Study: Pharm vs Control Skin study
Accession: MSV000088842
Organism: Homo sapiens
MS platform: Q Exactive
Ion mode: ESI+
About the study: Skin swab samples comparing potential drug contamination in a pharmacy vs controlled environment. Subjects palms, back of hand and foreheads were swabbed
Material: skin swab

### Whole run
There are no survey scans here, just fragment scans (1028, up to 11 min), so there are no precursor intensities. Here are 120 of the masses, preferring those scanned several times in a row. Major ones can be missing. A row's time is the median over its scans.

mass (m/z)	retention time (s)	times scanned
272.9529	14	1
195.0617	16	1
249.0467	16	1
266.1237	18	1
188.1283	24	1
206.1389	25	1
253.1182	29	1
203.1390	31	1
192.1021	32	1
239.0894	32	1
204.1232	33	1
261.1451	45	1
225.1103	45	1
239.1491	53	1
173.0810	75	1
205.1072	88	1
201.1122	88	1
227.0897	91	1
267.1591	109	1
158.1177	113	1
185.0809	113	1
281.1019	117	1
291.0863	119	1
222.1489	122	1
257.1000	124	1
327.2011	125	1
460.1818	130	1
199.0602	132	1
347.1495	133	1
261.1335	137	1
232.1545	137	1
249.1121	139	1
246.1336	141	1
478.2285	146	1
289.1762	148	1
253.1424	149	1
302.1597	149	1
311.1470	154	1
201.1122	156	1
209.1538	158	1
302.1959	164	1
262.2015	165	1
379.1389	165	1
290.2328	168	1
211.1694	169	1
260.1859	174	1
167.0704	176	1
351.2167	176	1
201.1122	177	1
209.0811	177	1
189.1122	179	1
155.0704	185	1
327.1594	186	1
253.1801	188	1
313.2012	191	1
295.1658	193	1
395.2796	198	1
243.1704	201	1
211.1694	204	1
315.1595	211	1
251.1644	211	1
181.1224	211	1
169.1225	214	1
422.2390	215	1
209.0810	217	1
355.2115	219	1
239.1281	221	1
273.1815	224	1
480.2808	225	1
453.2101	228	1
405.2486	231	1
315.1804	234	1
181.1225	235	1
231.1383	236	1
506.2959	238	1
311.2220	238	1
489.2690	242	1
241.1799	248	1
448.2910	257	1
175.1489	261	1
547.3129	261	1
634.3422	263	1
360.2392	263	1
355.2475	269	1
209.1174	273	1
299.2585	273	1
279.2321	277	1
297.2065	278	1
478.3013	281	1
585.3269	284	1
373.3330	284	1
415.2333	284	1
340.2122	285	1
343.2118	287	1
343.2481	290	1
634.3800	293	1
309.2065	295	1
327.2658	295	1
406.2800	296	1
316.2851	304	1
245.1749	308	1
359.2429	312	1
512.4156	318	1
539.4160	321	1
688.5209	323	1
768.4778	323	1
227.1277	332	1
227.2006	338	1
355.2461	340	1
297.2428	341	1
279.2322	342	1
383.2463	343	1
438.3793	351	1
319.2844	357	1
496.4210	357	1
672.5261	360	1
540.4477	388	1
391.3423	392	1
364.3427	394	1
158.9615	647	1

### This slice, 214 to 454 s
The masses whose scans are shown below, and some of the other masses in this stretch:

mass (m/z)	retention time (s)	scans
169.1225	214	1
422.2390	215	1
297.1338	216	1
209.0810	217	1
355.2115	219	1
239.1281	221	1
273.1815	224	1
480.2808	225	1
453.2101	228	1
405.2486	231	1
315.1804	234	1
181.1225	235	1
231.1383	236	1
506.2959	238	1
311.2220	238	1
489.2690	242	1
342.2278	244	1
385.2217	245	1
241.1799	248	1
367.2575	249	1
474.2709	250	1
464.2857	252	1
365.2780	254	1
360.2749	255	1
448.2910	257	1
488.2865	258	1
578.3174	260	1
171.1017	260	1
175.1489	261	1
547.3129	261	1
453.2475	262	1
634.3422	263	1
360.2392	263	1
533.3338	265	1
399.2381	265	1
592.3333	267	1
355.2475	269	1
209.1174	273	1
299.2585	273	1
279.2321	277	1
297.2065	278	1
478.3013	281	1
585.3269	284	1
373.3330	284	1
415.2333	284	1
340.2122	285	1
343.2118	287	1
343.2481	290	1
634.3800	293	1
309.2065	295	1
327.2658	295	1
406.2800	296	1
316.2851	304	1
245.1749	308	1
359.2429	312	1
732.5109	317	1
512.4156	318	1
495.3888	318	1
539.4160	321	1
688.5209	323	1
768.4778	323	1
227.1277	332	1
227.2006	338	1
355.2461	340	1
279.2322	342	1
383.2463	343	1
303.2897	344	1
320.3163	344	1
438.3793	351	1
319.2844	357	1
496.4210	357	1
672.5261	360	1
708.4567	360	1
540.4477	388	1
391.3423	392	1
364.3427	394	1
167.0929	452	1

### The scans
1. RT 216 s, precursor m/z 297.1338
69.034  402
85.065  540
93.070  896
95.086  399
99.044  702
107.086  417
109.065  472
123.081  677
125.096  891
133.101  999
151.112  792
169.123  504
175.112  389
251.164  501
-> Tentative composition C15H21O6+. (p = 0.61)

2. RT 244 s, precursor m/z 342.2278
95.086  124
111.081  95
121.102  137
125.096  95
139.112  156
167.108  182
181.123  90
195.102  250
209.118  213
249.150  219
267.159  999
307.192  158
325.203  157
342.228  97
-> Ion C18H32NO5+, likely [M+NH4]+ of C18H28O5; structure open. (p = 0.90)

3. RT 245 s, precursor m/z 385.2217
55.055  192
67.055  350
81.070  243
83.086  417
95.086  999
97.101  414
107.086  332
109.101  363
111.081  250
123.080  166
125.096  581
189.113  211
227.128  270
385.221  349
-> Tentative composition C20H33O7+. This scan alone may not settle the call. (p = 0.77)

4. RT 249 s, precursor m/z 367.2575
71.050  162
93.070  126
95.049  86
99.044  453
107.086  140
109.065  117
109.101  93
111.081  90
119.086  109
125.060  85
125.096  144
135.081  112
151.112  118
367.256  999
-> By mass alone: 125.096 C8H13O+, 107.086 C8H11+, 99.044 C5H7O2+, 93.070 C7H9+, 71.050 C4H7O+.

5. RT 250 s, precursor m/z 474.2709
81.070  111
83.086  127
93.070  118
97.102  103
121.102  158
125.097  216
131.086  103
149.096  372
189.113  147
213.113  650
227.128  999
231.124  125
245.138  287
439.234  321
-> Neutral losses: H2O + NH3 to 439.234. Tentative composition C23H40NO9+. (p = 0.51)

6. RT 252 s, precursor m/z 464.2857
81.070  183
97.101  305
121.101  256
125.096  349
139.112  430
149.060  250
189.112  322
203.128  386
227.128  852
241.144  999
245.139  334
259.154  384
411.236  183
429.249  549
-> Neutral losses: H2O + NH3 to 429.249. Tentative composition C22H42NO9+.

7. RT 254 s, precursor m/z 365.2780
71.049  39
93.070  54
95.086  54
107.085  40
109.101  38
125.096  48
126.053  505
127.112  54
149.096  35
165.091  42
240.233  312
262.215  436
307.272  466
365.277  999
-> [M+Na]+ of C19H38N2O3; probably Lauramidopropyl betaine, CCCCCCCCCCCC(=O)NCCC[N+](C)(C)CC(=O)[O-] or a near isomer. (p = 0.82)

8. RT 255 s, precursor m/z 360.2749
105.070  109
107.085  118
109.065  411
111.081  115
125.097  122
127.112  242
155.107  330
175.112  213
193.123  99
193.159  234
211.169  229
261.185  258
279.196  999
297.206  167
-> The ion is C19H38NO5+. This scan alone may not settle the call. (p = 0.94)

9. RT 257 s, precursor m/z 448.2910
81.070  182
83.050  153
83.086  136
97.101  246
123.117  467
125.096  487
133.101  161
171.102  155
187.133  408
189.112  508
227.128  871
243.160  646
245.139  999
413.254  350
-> Neutral losses: H2O + NH3 to 413.254. Tentative composition C22H42NO8+.

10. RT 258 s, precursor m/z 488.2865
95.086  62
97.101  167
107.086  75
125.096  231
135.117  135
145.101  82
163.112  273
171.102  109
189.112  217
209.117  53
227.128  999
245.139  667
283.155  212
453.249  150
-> Neutral losses: H2O + NH3 to 453.249. Tentative composition C24H42NO9+. This ion alone may not settle the call. (p = 0.60)

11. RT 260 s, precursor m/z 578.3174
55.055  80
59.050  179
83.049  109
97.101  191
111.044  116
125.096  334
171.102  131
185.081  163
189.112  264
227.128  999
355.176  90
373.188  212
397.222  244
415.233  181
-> Tentative composition C27H48NO12+.

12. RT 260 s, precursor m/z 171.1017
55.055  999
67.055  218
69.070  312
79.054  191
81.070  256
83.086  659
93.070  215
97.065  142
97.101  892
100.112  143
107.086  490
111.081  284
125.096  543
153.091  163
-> Neutral losses: CH2O2 to 125.096, C2H4O2 to 111.081, CH2O2 + H2O to 107.086, C2H2O3 to 97.101. Ion C9H15O3+, likely [M+H]+ of C9H14O3; structure open. (p = 0.75)

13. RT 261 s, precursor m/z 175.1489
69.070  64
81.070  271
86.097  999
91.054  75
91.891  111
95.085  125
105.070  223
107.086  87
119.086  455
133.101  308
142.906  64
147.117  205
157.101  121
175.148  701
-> Neutral losses: C2H4 to 147.117, C3H6 to 133.101, C4H8 to 119.086. By mass alone: 147.117 C11H15+, 133.101 C10H13+, 119.086 C9H11+, 105.070 C8H9+, 81.070 C6H9+.

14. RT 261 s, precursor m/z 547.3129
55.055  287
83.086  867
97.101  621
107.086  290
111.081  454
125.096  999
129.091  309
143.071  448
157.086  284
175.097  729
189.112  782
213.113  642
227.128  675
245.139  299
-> Tentative composition C27H47O11+.

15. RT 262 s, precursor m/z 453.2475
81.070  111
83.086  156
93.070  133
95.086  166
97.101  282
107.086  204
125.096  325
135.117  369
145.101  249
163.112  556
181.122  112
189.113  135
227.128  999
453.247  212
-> Tentative composition C24H37O8+. This ion alone may not settle the call. (p = 0.71)

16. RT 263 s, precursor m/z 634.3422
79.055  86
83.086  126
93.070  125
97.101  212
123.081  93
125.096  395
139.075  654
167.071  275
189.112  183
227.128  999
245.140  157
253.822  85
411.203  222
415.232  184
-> Tentative composition C30H52NO13+. (p = 0.69)

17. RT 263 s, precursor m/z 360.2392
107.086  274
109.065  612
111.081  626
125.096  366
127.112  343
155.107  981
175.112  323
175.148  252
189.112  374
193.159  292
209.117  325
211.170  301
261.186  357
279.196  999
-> By mass alone: 155.107 C9H15O2+, 127.112 C8H15O+, 125.096 C8H13O+, 111.081 C7H11O+, 109.065 C7H9O+. Tentative formulas, best first: C18H34NO6+ 0.27.

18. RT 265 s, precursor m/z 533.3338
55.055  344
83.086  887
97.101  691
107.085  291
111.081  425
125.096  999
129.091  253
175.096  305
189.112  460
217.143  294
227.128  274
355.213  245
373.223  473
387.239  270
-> Tentative composition C27H49O10+.

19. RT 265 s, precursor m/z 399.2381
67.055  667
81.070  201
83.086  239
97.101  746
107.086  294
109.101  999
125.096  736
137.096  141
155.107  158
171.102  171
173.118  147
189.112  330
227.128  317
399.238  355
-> Ion C21H35O7+, likely [M+H]+ of C21H34O7; structure open. (p = 0.71)

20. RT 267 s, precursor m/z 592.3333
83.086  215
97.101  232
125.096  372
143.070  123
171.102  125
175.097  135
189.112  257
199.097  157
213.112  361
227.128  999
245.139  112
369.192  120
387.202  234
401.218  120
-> Tentative composition C28H50NO12+.

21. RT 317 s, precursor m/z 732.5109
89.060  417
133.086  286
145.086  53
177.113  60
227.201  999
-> Ion C35H74NO14+, likely [M+NH4]+ of C35H70O14; structure open. (p = 0.97).
Candidates for C35H70O14 [M+NH4]+, with the chance of each:
  CCCCCCCCCCCC(=O)OCCOCCOCCOCCOCCOCCOCCOCCOCCOCCOCC(O)CO (in silico) (0.06)
  CCCCCCCCCCCC(=O)OCCOCCOCCOCCOCCOCCOCC(O)COCCOCCOCCOCCO (in silico) (0.05)
  CCCCCCCCCCCC(=O)OCCOCC(O)COCCOCCOCCOCCOCCOCCOCCOCCOCCO (in silico) (0.04)
  none of these (0.85)

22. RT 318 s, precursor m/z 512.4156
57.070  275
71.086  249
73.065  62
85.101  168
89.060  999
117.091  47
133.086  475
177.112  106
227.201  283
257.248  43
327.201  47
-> Tentatively Dodecylheptaglycol, CCCCCCCCCCCCOCCOCCOCCOCCOCCOCCOCCO or a related isomer (C26H54O8, [M+NH4]+). (p = 0.53) Likely class: Organooxygen compounds.

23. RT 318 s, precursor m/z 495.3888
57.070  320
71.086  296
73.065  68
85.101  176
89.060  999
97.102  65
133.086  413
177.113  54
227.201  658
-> Comes out with scan 22, and together they fit one molecule, C26H54O8, as [M+NH4]+ there and [M+H]+ here. That would make the ion C26H55O8+.

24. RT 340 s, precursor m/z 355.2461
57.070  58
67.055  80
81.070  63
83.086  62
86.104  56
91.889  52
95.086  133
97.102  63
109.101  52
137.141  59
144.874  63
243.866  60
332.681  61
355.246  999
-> Tentatively 2-[2-(2-hydroxyethoxy)ethoxy]ethyl dodecanoate, CCCCCCCCCCCC(=O)OCCOCCOCCO or a related isomer (C18H36O5, [M+Na]+). (p = 0.62) Likely class: Fatty Acyls. This ion alone may not settle the call.

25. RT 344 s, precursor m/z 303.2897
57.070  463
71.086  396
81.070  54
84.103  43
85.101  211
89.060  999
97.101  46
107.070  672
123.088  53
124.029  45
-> Tentatively 2-(2-tetradecoxyethoxy)ethanol, CCCCCCCCCCCCCCOCCOCCO or a related isomer (C18H38O3, [M+H]+). (p = 0.51). Likely class: Organooxygen compounds.
Candidates for C18H38O3 [M+H]+, with the chance of each:
  2-(2-tetradecoxyethoxy)ethanol, CCCCCCCCCCCCCCOCCOCCO (0.35)
  none of these (0.65)

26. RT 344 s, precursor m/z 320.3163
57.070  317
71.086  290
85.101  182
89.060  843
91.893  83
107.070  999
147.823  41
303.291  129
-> Elutes with scan 25, and the two masses fit one molecule, C18H38O3, as [M+H]+ there and [M+NH4]+ here. The ion is then C18H42NO3+.
Candidates for C18H38O3 [M+NH4]+, with the chance of each:
  2-(2-tetradecoxyethoxy)ethanol, CCCCCCCCCCCCCCOCCOCCO (0.50)
  none of these (0.50)

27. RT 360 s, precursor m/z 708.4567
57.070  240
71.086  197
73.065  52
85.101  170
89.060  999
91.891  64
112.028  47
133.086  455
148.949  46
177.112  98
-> Tentatively CCCCCCCCCCCCCCOCCOCCOCCOCCOCCOCCOCCOCCOCCOS(=O)(=O)O or a related isomer (C32H66O13S, [M+NH4]+). (p = 0.53) Likely class: Organic sulfuric acids and derivatives.

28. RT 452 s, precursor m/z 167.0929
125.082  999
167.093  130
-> Ion C7H11N4O+, likely [M+H]+ of C7H10N4O; structure open. (p = 0.95).
Candidates for C7H10N4O [M+H]+, with the chance of each:
  CC(=O)Nc1ncc(C)c(N)n1 (in silico) (0.12)
  CC(=O)Nc1nnc(C)c(C)n1 (in silico) (0.08)
  none of these (0.80)

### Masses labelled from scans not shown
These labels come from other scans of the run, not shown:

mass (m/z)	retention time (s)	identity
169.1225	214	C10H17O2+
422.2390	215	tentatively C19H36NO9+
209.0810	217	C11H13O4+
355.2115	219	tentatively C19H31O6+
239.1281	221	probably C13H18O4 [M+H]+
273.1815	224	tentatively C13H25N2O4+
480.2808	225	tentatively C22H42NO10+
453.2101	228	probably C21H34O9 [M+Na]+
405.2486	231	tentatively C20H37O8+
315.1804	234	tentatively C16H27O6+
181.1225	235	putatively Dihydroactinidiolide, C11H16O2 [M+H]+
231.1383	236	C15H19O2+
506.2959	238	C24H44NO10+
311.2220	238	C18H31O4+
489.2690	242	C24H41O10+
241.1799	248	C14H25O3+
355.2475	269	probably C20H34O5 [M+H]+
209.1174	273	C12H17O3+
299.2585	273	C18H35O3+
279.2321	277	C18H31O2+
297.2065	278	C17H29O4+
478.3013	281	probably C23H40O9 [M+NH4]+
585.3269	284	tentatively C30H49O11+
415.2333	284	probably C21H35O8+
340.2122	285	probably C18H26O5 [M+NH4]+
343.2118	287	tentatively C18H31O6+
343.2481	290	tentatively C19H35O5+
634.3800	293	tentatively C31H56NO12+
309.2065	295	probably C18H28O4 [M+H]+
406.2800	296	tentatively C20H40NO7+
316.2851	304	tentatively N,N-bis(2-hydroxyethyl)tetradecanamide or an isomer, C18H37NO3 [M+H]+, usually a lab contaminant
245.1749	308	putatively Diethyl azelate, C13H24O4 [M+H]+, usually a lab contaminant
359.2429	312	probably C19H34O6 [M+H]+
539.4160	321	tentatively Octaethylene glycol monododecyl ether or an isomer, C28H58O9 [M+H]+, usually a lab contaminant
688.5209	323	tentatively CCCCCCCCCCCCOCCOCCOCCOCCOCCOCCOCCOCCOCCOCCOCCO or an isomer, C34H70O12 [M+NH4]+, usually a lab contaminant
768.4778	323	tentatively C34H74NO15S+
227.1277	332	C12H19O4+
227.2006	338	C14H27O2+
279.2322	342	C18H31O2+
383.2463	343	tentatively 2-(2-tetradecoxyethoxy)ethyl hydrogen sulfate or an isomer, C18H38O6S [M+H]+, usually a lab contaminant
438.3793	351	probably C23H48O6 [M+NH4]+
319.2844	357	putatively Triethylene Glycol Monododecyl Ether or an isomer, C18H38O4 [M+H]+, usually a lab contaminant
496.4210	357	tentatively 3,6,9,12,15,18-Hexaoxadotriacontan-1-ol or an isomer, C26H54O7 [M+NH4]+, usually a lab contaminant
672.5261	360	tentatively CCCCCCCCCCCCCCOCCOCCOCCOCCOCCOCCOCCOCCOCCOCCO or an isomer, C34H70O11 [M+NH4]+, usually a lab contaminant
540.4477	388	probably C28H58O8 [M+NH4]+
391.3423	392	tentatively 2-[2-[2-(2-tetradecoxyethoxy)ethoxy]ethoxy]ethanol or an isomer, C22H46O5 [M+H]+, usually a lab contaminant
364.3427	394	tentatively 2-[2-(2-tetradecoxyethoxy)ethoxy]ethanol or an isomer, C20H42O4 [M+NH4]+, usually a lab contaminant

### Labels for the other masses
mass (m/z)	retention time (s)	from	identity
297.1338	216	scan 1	tentatively C15H21O6+
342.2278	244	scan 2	probably C18H28O5 [M+NH4]+
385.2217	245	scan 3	tentatively C20H33O7+
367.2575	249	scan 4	unlabelled
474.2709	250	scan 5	tentatively C23H40NO9+
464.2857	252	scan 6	tentatively C22H42NO9+
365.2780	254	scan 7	likely Lauramidopropyl betaine or an isomer, C19H38N2O3 [M+Na]+, usually a lab contaminant
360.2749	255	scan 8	probably C19H38NO5+
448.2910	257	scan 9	tentatively C22H42NO8+
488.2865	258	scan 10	tentatively C24H42NO9+
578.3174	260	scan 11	tentatively C27H48NO12+
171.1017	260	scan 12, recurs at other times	probably C9H14O3 [M+H]+ (perhaps background, or a peak's tail)
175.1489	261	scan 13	unlabelled
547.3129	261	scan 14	tentatively C27H47O11+
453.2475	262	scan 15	tentatively C24H37O8+
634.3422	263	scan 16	tentatively C30H52NO13+
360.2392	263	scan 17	unlabelled
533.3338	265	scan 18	tentatively C27H49O10+
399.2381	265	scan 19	probably C21H34O7 [M+H]+
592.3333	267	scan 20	tentatively C28H50NO12+
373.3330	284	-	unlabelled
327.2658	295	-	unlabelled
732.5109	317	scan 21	probably C35H70O14 [M+NH4]+
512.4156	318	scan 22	tentatively Dodecylheptaglycol or an isomer, C26H54O8 [M+NH4]+, usually a lab contaminant
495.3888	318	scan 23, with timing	probably [M+H]+ of the molecule that gives 512.4156 (tentatively Dodecylheptaglycol or an isomer), usually a lab contaminant
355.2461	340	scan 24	tentatively 2-[2-(2-hydroxyethoxy)ethoxy]ethyl dodecanoate or an isomer, C18H36O5 [M+Na]+, usually a lab contaminant
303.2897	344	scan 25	tentatively 2-(2-tetradecoxyethoxy)ethanol or an isomer, C18H38O3 [M+H]+, usually a lab contaminant
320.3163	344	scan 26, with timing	probably [M+NH4]+ of the molecule that gives 303.2897 (tentatively 2-(2-tetradecoxyethoxy)ethanol or an isomer), usually a lab contaminant
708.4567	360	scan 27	tentatively CCCCCCCCCCCCCCOCCOCCOCCOCCOCCOCCOCCOCCOCCOS(=O)(=O)O or an isomer, C32H66O13S [M+NH4]+, usually a lab contaminant
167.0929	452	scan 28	probably C7H10N4O [M+H]+

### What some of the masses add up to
- At 318 s, 2 masses probably come from one molecule, tentatively Dodecylheptaglycol or an isomer (C26H54O8), usually a lab contaminant: 512.4156 [M+NH4]+ and 495.3888 [M+H]+.
- At 344 s, 2 masses probably come from one molecule, tentatively 2-(2-tetradecoxyethoxy)ethanol or an isomer (C18H38O3), usually a lab contaminant: 303.2897 [M+H]+ and 320.3163 [M+NH4]+.